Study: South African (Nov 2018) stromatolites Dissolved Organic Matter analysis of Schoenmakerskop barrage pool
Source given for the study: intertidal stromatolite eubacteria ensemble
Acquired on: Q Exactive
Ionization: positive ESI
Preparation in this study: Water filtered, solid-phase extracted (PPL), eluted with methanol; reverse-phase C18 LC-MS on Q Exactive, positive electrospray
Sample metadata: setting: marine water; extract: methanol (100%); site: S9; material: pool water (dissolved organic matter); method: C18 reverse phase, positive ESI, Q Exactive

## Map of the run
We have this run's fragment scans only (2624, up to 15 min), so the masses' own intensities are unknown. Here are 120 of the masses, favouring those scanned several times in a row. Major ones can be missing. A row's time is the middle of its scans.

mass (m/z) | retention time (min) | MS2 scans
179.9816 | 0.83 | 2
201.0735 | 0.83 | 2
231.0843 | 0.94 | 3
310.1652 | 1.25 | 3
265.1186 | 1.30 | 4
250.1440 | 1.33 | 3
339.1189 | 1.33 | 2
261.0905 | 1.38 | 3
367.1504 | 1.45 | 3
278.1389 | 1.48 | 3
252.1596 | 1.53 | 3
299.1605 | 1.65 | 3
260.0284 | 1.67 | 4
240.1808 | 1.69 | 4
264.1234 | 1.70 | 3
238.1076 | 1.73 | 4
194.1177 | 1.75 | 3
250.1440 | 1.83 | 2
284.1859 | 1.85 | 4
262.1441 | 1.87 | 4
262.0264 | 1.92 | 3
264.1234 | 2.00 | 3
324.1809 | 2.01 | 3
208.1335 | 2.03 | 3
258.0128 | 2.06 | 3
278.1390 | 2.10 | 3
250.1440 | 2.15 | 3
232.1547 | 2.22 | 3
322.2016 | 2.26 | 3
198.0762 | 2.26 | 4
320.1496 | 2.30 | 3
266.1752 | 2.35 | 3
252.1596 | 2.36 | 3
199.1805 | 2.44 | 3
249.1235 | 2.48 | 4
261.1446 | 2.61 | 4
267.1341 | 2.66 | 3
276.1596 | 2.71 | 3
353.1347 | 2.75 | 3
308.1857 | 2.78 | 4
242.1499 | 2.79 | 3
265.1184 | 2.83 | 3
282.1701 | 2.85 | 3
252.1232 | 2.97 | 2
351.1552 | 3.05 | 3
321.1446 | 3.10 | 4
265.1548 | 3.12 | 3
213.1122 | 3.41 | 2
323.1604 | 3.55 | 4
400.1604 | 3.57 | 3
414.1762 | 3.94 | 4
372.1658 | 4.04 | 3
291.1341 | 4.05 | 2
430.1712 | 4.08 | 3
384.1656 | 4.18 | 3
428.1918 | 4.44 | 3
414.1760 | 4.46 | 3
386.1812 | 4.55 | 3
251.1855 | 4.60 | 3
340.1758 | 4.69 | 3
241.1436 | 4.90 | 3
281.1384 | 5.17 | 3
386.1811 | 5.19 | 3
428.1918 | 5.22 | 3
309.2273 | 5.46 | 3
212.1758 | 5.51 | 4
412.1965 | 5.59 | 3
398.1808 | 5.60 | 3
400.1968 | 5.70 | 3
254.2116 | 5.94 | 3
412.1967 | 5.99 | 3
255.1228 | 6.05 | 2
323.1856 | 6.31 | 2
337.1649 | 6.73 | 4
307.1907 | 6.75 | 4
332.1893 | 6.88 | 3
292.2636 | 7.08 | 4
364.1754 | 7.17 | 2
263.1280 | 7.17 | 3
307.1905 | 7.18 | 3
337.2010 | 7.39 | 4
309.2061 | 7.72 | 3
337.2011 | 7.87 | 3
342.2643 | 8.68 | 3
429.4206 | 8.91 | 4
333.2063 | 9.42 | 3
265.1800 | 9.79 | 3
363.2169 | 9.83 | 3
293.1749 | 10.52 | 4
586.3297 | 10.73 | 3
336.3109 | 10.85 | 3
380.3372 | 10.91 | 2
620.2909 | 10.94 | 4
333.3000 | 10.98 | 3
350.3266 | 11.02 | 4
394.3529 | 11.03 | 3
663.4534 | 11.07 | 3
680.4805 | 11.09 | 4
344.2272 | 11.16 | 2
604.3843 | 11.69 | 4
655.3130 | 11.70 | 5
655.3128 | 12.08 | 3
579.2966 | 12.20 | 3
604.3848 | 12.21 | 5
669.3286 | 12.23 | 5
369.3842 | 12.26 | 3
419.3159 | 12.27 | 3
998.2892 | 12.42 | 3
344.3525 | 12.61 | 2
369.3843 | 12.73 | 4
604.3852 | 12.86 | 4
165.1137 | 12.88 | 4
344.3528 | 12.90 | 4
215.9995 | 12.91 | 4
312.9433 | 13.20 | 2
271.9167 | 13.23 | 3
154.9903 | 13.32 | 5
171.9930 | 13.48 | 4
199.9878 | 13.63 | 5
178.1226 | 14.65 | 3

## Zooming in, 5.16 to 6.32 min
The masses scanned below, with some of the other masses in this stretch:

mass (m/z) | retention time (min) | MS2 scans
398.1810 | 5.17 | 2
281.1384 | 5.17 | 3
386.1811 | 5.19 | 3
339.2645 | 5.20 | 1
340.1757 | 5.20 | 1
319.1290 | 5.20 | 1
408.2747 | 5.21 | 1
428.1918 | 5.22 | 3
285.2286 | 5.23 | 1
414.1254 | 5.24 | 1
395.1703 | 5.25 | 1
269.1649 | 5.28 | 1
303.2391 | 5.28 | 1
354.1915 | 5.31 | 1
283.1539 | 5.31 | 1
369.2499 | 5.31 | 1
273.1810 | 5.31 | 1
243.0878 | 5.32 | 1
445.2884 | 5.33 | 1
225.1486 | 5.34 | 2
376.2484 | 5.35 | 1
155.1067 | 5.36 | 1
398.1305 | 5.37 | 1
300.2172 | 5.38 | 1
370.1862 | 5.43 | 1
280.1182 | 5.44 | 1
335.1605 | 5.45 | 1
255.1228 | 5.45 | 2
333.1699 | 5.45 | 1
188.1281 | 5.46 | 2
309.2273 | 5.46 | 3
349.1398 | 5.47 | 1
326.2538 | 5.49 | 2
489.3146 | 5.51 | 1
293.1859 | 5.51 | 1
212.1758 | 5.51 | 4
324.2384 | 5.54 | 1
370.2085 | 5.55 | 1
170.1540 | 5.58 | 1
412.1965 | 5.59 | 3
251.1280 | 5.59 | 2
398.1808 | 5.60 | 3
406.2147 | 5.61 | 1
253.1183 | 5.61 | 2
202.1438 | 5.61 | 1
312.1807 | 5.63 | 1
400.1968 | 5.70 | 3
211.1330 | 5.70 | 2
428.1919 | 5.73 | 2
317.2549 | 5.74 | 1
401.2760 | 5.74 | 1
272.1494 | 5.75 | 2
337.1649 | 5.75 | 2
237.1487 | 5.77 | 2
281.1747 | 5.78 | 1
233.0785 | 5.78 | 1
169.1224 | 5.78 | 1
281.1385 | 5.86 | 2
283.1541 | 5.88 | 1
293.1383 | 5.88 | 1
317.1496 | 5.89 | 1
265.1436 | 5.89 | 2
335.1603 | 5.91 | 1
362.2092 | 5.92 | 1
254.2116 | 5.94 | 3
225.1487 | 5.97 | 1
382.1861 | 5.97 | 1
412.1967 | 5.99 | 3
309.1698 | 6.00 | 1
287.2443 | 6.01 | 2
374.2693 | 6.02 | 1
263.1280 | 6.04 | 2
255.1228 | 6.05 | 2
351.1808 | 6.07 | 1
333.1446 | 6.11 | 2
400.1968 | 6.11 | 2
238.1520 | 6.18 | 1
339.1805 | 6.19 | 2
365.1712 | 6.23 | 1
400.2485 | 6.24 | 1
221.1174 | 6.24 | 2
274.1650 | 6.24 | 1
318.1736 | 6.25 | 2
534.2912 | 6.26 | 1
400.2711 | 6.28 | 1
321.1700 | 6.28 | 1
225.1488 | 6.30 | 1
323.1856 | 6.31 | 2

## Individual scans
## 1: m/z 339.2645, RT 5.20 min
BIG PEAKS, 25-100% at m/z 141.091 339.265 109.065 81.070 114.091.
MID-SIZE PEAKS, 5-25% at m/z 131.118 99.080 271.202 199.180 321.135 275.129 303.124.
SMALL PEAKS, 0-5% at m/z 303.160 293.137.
Tentative composition C19H35N2O3+. Estimated probability 0.72.
Annotated peaks: 339.265 C19H35N2O3+ (precursor); 271.202 C14H27N2O3+ (loss of C5H8); 199.180 C11H23N2O+; 141.091 C8H13O2+; 131.118 C6H15N2O+; 114.091 C6H12NO+; 109.065 C7H9O+; 99.080 C6H11O+; 81.070 C6H9+

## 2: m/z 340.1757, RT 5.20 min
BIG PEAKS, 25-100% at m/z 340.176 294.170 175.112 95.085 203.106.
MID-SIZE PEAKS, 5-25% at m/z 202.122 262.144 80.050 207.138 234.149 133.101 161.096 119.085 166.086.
Composition C17H26NO6+; not identified further. Estimated probability 1.00.
Annotated peaks: 340.176 C17H26NO6+ (precursor); 294.170 C16H24NO4+ (loss of CH2O2); 262.144 C15H20NO3+ (loss of C2H6O3); 234.149 C14H20NO2+; 207.138 C13H19O2+; 203.106 C13H15O2+; 202.122 C13H16NO+; 175.112 C12H15O+; 166.086 C9H12NO2+; 161.096 C11H13O+; 133.101 C10H13+; 119.085 C9H11+; 95.085 C7H11+; 80.050 C5H6N+

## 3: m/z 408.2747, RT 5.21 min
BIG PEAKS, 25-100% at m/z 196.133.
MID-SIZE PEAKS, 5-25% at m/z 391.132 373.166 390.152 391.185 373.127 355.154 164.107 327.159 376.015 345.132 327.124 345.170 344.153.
Composition C23H38NO5+; not identified further.

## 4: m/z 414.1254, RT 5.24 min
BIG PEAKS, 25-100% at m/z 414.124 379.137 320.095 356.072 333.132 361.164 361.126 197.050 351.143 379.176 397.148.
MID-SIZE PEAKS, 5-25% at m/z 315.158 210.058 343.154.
No confident match or formula.

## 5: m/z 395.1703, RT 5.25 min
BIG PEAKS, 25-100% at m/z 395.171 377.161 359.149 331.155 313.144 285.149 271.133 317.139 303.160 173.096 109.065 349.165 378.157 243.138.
C20H27O8+; most likely C20H26O8 as [M+H]+. No structure assigned. Estimated probability 0.95. Likely class: Prenol lipids.
Annotated peaks: 395.171 C20H27O8+ (precursor); 359.149 C20H23O6+ (loss of 2 H2O); 349.165 C19H25O6+ (loss of CH2O2); 331.155 C19H23O5+ (loss of CH2O2 + H2O); 317.139 C18H21O5+ (loss of C2H6O3); 313.144 C19H21O4+; 303.160 C18H23O4+ (loss of C2H4O4); 285.149 C18H21O3+; 271.133 C17H19O3+; 243.138 C16H19O2+; 173.096 C12H13O+; 109.065 C7H9O+

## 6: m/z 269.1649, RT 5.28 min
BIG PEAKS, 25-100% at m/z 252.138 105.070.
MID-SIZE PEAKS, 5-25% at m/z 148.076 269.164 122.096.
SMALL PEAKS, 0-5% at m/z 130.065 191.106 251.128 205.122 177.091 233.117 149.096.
[M+H]+ of C17H20N2O, probably 2-(2-aminoethyl)-N-(2-phenylethyl)benzamide, NCCc1ccccc1C(=O)NCCc1ccccc1. Estimated probability 0.74. Likely class: Benzene and substituted derivatives.
Annotated peaks: 269.164 C17H21N2O+ (precursor); 252.138 C17H18NO+ (loss of NH3); 148.076 C9H10NO+; 122.096 C8H12N+; 105.070 C8H9+
Candidates for C17H20N2O [M+H]+, with the chance of each: 2-(2-aminoethyl)-N-(2-phenylethyl)benzamide, NCCc1ccccc1C(=O)NCCc1ccccc1 (74%); none of these (26%)

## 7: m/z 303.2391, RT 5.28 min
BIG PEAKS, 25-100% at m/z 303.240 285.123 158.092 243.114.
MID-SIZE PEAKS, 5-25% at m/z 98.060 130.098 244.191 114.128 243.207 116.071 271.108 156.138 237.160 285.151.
Tentative composition C14H31N4O3+. This ion alone may not settle the call. Estimated probability 0.77.
Annotated peaks: 303.240 C14H31N4O3+ (precursor); 244.191 C13H26NO3+ (loss of CH5N3); 243.207 C13H27N2O2+ (loss of CH4N2O); 158.092 C6H12N3O2+; 156.138 C9H18NO+; 130.098 C5H12N3O+; 116.071 C5H10NO2+; 114.128 C7H16N+; 98.060 C5H8NO+

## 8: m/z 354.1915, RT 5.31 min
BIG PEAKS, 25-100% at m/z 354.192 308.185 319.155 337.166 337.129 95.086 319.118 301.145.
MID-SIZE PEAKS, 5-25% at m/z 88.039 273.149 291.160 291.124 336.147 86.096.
C18H28NO6+; most likely C18H27NO6 as [M+H]+. No structure assigned. Estimated probability 0.89. Likely class: Carboxylic acids and derivatives.
Annotated peaks: 354.192 C18H28NO6+ (precursor); 308.185 C17H26NO4+ (loss of CH2O2); 291.160 C17H23O4+ (loss of CH5NO2); 273.149 C17H21O3+; 95.086 C7H11+; 88.039 C3H6NO2+; 86.096 C5H12N+

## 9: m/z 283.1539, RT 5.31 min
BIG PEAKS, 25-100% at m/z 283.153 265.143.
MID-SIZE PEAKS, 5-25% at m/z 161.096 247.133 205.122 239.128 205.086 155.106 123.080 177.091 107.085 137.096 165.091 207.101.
C15H23O5+; most likely C15H22O5 as [M+H]+. No structure assigned. Estimated probability 0.70.
Annotated peaks: 283.153 C15H23O5+ (precursor); 265.143 C15H21O4+ (loss of H2O); 247.133 C15H19O3+ (loss of 2 H2O); 239.128 C13H19O4+ (loss of C2H4O); 207.101 C12H15O3+ (loss of C3H8O2); 205.122 C13H17O2+ (loss of C2H6O3); 205.086 C12H13O3+; 177.091 C11H13O2+; 165.091 C10H13O2+; 161.096 C11H13O+; 155.106 C9H15O2+; 137.096 C9H13O+; 123.080 C8H11O+; 107.085 C8H11+
Candidates for C15H22O5 [M+H]+, with the chance of each: artemisinin, CC1CCC2C(C)C(=O)OC3OC4(C)CCC1C32OO4 (13%); CCC1C(=O)OC2OC3(C)CCC4CCCC1C42OO3 (7%); CC1COC2OC3(C)CCC4C(C)C(=O)CC1C24OO3 (6%); CC1CCC2CC(=O)OC3(C)OC4(C)CCC1C23OO4 (6%); CC12CC3OC4CCC(=O)OC4CC3OC1CCCO2 (5%); none of these (63%)

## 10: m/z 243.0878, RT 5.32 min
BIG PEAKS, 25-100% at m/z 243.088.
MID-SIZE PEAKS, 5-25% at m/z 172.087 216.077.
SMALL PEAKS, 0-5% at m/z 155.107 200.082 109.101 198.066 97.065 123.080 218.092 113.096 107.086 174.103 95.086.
[M+H]+ of C12H10N4O2; probably lumichrome, Cc1cc2nc3[nH]c(=O)[nH]c(=O)c3nc2cc1C or a near isomer. Estimated probability 0.88. Likely class: Pteridines and derivatives.
Annotated peaks: 243.088 C12H11N4O2+ (precursor); 216.077 C11H10N3O2+ (loss of HCN); 200.082 C11H10N3O+ (loss of HNCO); 198.066 C11H8N3O+ (loss of CH3NO); 172.087 C10H10N3+ (loss of C2HNO2)

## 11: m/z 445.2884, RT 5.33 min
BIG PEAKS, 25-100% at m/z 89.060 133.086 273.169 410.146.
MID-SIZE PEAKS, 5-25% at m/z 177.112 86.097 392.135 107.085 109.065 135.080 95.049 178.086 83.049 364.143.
Small ions: 135.080 C9H11O+, 133.086 C6H13O3+, 109.065 C7H9O+, 107.085 C8H11+, 95.049 C6H7O+, 89.060 C4H9O2+, 86.097 C5H12N+, 83.049 C5H7O+. Commonly read as 133.086 (polyethylene glycol unit), 89.060 (polyethylene glycol unit), 86.097 (leucine or isoleucine immonium), though other structures fit.

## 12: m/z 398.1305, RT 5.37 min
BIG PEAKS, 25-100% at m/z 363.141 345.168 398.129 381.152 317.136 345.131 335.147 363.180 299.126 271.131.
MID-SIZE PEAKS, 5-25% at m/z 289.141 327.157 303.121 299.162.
Reads as calcium adduct ion (CaC17H28NO5S+). Estimated probability 0.60.

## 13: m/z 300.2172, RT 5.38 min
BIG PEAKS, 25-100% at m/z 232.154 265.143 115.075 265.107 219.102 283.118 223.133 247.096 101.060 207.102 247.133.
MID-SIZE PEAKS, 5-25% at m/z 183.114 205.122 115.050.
Tentative composition C16H30NO4+.

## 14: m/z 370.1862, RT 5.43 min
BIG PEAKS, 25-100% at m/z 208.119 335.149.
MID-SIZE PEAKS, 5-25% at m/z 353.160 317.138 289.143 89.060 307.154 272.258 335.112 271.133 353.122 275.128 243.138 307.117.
C18H28NO7+; most likely C18H24O7 as [M+NH4]+. No structure assigned. Estimated probability 0.98.
Annotated peaks: 353.160 C18H25O7+ (loss of NH3); 335.149 C18H23O6+ (loss of H2O + NH3); 317.138 C18H21O5+ (loss of 2 H2O + NH3); 307.154 C17H23O5+ (loss of CH5NO2); 307.117 C16H19O6+; 289.143 C17H21O4+; 275.128 C16H19O4+; 271.133 C17H19O3+; 243.138 C16H19O2+; 89.060 C4H9O2+

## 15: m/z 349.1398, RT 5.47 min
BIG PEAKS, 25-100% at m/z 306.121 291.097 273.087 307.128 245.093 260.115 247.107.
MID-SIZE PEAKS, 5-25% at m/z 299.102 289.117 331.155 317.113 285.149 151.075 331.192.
Tentative composition C17H21N2O6+. Estimated probability 0.79.
Annotated peaks: 317.113 C16H17N2O5+ (loss of CH4O); 307.128 C15H19N2O5+ (loss of C2H2O); 306.121 C15H18N2O5+•; 299.102 C16H15N2O4+; 291.097 C14H15N2O5+ (loss of C3H6O); 273.087 C14H13N2O4+ (loss of C3H8O2); 260.115 C14H16N2O3+•; 247.107 C13H15N2O3+; 245.093 C13H13N2O3+; 151.075 C9H11O2+

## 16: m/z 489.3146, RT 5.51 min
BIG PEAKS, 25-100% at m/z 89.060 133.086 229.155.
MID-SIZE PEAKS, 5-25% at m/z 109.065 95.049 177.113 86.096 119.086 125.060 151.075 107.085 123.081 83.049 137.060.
Small ions: 151.075 C9H11O2+, 137.060 C8H9O2+, 133.086 C6H13O3+, 125.060 C7H9O2+, 123.081 C8H11O+, 119.086 C9H11+, 109.065 C7H9O+, 107.085 C8H11+, 95.049 C6H7O+, 89.060 C4H9O2+, 86.096 C5H12N+, 83.049 C5H7O+. Commonly read as 133.086 (polyethylene glycol unit), 89.060 (polyethylene glycol unit), 86.096 (leucine or isoleucine immonium), though other structures fit.

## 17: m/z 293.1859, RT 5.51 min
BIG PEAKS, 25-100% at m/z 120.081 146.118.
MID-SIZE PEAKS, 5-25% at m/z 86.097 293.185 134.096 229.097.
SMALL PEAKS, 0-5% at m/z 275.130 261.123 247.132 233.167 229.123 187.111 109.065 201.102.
Tentatively COC(=O)C(CC(C)C)NC(=O)C(N)Cc1ccccc1 or a related isomer (C16H24N2O3, [M+H]+). Estimated probability 0.51. Likely class: Carboxylic acids and derivatives.
Annotated peaks: 293.185 C16H25N2O3+ (precursor); 146.118 C7H16NO2+; 134.096 C9H12N+; 120.081 C8H10N+; 86.097 C5H12N+
Candidates for C16H24N2O3 [M+H]+, with the chance of each: COC(=O)C(CC(C)C)NC(=O)C(N)Cc1ccccc1 (36%); none of these (64%)

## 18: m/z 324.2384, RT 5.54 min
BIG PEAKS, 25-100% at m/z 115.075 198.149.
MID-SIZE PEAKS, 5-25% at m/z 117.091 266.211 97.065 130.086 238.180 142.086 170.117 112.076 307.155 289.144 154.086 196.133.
Tentative composition C15H34NO6+. Estimated probability 0.56.
Annotated peaks: 238.180 C14H24NO2+; 170.117 C9H16NO2+; 154.086 C8H12NO2+; 142.086 C7H12NO2+; 130.086 C6H12NO2+; 117.091 C6H13O2+; 115.075 C6H11O2+; 112.076 C6H10NO+; 97.065 C6H9O+

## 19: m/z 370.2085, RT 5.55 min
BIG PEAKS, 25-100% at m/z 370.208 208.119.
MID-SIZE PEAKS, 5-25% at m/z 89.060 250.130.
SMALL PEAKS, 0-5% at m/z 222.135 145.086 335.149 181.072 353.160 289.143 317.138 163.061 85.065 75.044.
Small ions: 89.060 C4H9O2+.

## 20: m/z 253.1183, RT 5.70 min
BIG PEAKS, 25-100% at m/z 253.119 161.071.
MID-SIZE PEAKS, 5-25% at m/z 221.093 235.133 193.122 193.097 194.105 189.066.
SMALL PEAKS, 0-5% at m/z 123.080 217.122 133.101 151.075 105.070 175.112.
C12H17N2O4+; most likely C12H16N2O4 as [M+H]+. No structure assigned. Estimated probability 0.79.
Annotated peaks: 253.119 C12H17N2O4+ (precursor); 221.093 C11H13N2O3+ (loss of CH4O); 194.105 C10H14N2O2+•; 193.097 C10H13N2O2+ (loss of C2H4O2); 189.066 C10H9N2O2+; 161.071 C9H9N2O+ (loss of C3H8O3); 151.075 C9H11O2+; 133.101 C10H13+; 123.080 C8H11O+; 105.070 C8H9+

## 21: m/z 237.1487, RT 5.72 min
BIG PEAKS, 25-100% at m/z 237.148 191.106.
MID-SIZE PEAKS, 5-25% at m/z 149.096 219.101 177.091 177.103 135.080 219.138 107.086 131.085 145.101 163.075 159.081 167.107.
C14H21O3+; most likely C14H20O3 as [M+H]+. No structure assigned. Estimated probability 0.83.
Annotated peaks: 237.148 C14H21O3+ (precursor); 219.138 C14H19O2+ (loss of H2O); 191.106 C12H15O2+ (loss of C2H6O); 177.091 C11H13O2+ (loss of C3H8O); 167.107 C10H15O2+ (loss of C4H6O); 163.075 C10H11O2+ (loss of C4H10O); 159.081 C11H11O+; 149.096 C10H13O+ (loss of C4H8O2); 145.101 C11H13+ (loss of C3H8O3); 135.080 C9H11O+; 131.085 C10H11+; 107.086 C8H11+

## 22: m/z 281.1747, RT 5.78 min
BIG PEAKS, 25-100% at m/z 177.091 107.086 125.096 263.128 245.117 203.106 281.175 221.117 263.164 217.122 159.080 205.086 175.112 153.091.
C16H25O4+; most likely C16H24O4 as [M+H]+. No structure assigned. Estimated probability 0.85.
Annotated peaks: 281.175 C16H25O4+ (precursor); 263.164 C16H23O3+ (loss of H2O); 221.117 C13H17O3+ (loss of C3H8O); 217.122 C14H17O2+; 203.106 C13H15O2+; 177.091 C11H13O2+; 175.112 C12H15O+; 153.091 C9H13O2+; 125.096 C8H13O+; 107.086 C8H11+

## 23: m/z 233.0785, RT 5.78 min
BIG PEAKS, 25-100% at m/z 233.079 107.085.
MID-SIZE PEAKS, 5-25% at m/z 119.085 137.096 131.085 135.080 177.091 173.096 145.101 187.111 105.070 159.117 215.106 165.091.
Tentative composition C11H14NaO4+. Estimated probability 0.59.
Annotated peaks: 233.079 C11H14NaO4+ (precursor); 165.091 C10H13O2+ (loss of CHNaO2); 137.096 C9H13O+ (loss of C2HNaO3); 135.080 C9H11O+ (loss of C2H3NaO3); 131.085 C10H11+; 119.085 C9H11+; 107.085 C8H11+; 105.070 C8H9+

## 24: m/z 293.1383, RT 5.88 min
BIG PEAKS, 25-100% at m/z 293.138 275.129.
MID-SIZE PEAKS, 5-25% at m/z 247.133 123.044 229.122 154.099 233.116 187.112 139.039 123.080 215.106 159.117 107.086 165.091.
Composition C16H21O5+; not identified further. Estimated probability 1.00.
Annotated peaks: 293.138 C16H21O5+ (precursor); 247.133 C15H19O3+ (loss of CH2O2); 229.122 C15H17O2+ (loss of CH2O2 + H2O); 215.106 C14H15O2+ (loss of C2H6O3); 187.112 C13H15O+; 165.091 C10H13O2+; 159.117 C12H15+; 139.039 C7H7O3+; 123.080 C8H11O+; 123.044 C7H7O2+; 107.086 C8H11+

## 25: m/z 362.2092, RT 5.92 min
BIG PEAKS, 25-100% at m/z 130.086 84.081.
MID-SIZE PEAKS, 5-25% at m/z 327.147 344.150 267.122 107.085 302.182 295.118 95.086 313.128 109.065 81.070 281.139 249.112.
Tentative formulas, best first: C17H33NO5P+ 0.42. Small ions: 130.086 C6H12NO2+, 109.065 C7H9O+, 107.085 C8H11+, 95.086 C7H11+, 84.081 C5H10N+, 81.070 C6H9+. Commonly read as 84.081 (lysine or pipecolate immonium), though other structures fit.

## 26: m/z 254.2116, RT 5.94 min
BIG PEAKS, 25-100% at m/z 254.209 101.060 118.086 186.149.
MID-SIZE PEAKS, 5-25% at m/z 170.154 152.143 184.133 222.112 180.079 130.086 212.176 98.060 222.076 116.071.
Tentative formulas, best first: C15H28NO2+ 0.70. Assuming C15H28NO2+: assigned product ions: 186.149 C10H20NO2+, 184.133 C10H18NO2+, 170.154 C10H20NO+, 152.143 C10H18N+, 130.086 C6H12NO2+, 118.086 C5H12NO2+, 116.071 C5H10NO2+, 101.060 C5H9O2+, 98.060 C5H8NO+. Precursor loses C5H8 to 186.149.

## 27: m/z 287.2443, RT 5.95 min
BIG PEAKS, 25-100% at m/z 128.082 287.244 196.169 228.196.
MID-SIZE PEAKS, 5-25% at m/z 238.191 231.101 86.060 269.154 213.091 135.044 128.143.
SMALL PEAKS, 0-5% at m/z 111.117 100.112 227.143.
C14H31N4O2+; most likely C14H30N4O2 as [M+H]+. No structure assigned. Estimated probability 0.74.
Annotated peaks: 287.244 C14H31N4O2+ (precursor); 238.191 C13H24N3O+; 228.196 C13H26NO2+ (loss of CH5N3); 196.169 C12H22NO+ (loss of C2H9N3O); 135.044 C8H7O2+; 128.143 C8H18N+; 128.082 C5H10N3O+; 111.117 C8H15+; 100.112 C6H14N+; 86.060 C4H8NO+

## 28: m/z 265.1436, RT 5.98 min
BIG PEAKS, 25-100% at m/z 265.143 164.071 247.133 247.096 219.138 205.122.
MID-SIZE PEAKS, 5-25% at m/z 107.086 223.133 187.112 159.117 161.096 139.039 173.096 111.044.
Composition C15H21O4+; not identified further. Estimated probability 1.00.
Annotated peaks: 265.143 C15H21O4+ (precursor); 247.133 C15H19O3+ (loss of H2O); 223.133 C13H19O3+ (loss of C2H2O); 219.138 C14H19O2+ (loss of CH2O2); 205.122 C13H17O2+ (loss of C2H4O2); 187.112 C13H15O+ (loss of C2H6O3); 173.096 C12H13O+ (loss of C3H8O3); 161.096 C11H13O+; 159.117 C12H15+; 139.039 C7H7O3+; 111.044 C6H7O2+; 107.086 C8H11+
Candidates, with the chance of each: artemisinin, CC1CCC2C(C)C(=O)OC3OC4(C)CCC1C32OO4 as [M+H-H2O]+ (45%); CC(C(=O)O)=C1CCC2(C)CCC(=O)C(C)C2C1=O as [M+H]+ (19%); CC1=C2CC3OC3(C)CCC3OC3(C)CC2OC1=O as [M+H]+ (6%); none of these (30%)

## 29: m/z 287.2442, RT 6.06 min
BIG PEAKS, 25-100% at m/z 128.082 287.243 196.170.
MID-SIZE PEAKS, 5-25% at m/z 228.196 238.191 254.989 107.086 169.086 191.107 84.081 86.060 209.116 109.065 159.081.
C14H31N4O2+; most likely C14H30N4O2 as [M+H]+. No structure assigned. A better scan would help confirm this. Estimated probability 0.71.
Annotated peaks: 287.243 C14H31N4O2+ (precursor); 238.191 C13H24N3O+; 228.196 C13H26NO2+ (loss of CH5N3); 196.170 C12H22NO+ (loss of C2H9N3O); 128.082 C5H10N3O+; 109.065 C7H9O+; 107.086 C8H11+; 86.060 C4H8NO+; 84.081 C5H10N+

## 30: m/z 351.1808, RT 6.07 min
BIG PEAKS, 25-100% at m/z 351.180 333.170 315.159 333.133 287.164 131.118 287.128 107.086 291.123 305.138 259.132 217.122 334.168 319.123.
C19H27O6+; most likely C19H26O6 as [M+H]+. No structure assigned. Estimated probability 0.89.
Annotated peaks: 351.180 C19H27O6+ (precursor); 333.170 C19H25O5+ (loss of H2O); 315.159 C19H23O4+ (loss of 2 H2O); 305.138 C17H21O5+ (loss of C2H6O); 291.123 C16H19O5+ (loss of C3H8O); 287.164 C18H23O3+ (loss of CH2O2 + H2O); 287.128 C17H19O4+; 259.132 C16H19O3+ (loss of C3H8O3); 217.122 C14H17O2+; 107.086 C8H11+

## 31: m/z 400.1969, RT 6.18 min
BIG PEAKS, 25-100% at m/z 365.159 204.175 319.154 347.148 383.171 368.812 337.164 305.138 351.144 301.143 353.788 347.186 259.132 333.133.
Composition C19H30NO8+; not identified further. A better scan would help confirm this. Estimated probability 0.94.
Annotated peaks: 383.171 C19H27O8+ (loss of NH3); 365.159 C19H25O7+ (loss of H2O + NH3); 351.144 C18H23O7+; 347.148 C19H23O6+ (loss of 2 H2O + NH3); 337.164 C18H25O6+ (loss of CH5NO2); 333.133 C18H21O6+; 319.154 C18H23O5+; 305.138 C17H21O5+; 301.143 C18H21O4+; 259.132 C16H19O3+; 204.175 C14H22N+

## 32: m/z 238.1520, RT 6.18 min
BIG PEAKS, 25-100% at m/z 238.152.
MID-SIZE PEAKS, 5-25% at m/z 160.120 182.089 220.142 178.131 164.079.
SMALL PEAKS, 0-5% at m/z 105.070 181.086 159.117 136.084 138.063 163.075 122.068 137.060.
Composition C14H21O3+; not identified further. The selected precursor is its M+1 isotope peak.

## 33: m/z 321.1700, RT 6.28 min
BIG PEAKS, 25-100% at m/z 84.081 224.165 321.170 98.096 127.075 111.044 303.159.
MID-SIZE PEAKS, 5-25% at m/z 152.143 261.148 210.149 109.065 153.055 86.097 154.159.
Precursor loses H2O to 303.159, C2H4O2 to 261.148. Small ions: 154.159 C10H20N+, 153.055 C8H9O3+, 152.143 C10H18N+, 127.075 C7H11O2+, 111.044 C6H7O2+, 109.065 C7H9O+, 98.096 C6H12N+, 86.097 C5H12N+, 84.081 C5H10N+. Commonly read as 86.097 (leucine or isoleucine immonium), 84.081 (lysine or pipecolate immonium), though other structures fit.

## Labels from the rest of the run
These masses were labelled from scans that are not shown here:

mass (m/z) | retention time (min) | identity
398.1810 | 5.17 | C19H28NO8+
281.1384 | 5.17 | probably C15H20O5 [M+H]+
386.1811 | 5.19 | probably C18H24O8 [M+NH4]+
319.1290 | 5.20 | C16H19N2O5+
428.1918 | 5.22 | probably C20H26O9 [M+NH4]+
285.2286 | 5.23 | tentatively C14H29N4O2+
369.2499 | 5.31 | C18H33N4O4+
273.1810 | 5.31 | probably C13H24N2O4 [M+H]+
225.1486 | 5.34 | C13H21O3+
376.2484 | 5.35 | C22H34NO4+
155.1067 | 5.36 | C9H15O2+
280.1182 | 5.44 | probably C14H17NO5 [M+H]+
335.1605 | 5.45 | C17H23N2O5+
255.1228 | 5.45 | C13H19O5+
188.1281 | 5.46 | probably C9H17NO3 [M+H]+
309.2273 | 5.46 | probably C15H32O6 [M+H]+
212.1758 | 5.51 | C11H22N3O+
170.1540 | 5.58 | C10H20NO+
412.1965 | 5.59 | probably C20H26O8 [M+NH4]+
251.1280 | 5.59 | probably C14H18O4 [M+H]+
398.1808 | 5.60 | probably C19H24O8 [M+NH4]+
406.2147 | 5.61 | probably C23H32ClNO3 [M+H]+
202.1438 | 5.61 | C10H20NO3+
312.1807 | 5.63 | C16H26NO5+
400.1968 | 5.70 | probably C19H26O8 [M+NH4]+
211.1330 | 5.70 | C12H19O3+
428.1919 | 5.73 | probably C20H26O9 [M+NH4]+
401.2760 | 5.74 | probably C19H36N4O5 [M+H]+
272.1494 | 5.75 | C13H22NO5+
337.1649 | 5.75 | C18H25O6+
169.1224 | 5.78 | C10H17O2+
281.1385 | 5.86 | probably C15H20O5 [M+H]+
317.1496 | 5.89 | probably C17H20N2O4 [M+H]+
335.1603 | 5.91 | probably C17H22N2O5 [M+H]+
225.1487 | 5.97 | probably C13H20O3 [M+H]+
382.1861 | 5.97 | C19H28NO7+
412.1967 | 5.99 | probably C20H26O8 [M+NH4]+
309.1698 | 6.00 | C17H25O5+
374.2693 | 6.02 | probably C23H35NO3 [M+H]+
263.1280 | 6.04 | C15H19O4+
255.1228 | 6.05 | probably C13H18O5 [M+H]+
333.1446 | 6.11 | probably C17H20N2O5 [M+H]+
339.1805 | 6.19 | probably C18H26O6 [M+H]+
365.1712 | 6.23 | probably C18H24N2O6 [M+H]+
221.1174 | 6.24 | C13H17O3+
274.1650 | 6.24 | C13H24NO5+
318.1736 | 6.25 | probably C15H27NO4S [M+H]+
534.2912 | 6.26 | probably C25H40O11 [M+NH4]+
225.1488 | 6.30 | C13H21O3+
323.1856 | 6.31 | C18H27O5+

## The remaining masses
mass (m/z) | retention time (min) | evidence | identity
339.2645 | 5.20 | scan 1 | tentatively C19H35N2O3+
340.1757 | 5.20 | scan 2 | C17H26NO6+
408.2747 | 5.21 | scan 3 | probably C23H38NO5+
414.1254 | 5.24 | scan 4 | no label
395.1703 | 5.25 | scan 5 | probably C20H26O8 [M+H]+
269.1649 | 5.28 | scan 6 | likely 2-(2-aminoethyl)-N-(2-phenylethyl)benzamide, C17H20N2O [M+H]+
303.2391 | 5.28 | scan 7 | tentatively C14H31N4O3+
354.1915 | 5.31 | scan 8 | probably C18H27NO6 [M+H]+
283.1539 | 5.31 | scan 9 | probably C15H22O5 [M+H]+
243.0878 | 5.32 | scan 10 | likely lumichrome or an isomer, C12H10N4O2 [M+H]+
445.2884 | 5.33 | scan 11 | no label
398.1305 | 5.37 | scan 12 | probably a calcium adduct ion
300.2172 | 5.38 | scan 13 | tentatively C16H30NO4+
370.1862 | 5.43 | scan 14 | probably C18H24O7 [M+NH4]+
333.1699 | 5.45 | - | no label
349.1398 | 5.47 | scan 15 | tentatively C17H21N2O6+
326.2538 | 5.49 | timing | probably [M+NH4]+ of the molecule that gives 309.2273 (C15H32O6)
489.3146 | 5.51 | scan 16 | no label
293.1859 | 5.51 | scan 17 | tentatively COC(=O)C(CC(C)C)NC(=O)C(N)Cc1ccccc1 or an isomer, C16H24N2O3 [M+H]+
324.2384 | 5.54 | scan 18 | tentatively C15H34NO6+
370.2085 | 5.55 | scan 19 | no label
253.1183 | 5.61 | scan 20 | probably C12H16N2O4 [M+H]+
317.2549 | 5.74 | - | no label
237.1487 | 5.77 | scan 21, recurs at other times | probably C14H20O3 [M+H]+ (perhaps background, or a peak's tail)
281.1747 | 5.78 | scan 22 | probably C16H24O4 [M+H]+
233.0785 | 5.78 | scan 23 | tentatively C11H14NaO4+
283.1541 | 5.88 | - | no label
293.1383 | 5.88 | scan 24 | C16H21O5+
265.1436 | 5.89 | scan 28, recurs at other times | C15H21O4+ (perhaps background, or a peak's tail)
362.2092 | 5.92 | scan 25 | no label
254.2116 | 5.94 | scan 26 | no label
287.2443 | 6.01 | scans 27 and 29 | probably C14H30N4O2 [M+H]+
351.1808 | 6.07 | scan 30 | probably C19H26O6 [M+H]+
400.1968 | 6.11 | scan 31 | probably C19H30NO8+
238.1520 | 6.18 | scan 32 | perhaps an isotope peak of C14H21O3+
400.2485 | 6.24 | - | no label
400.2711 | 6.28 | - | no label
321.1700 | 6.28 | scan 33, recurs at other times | no label (perhaps background, or a peak's tail)

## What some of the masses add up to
- At 5.46 min, 2 masses probably come from one molecule, C15H32O6: 309.2273 [M+H]+ and 326.2538 [M+NH4]+.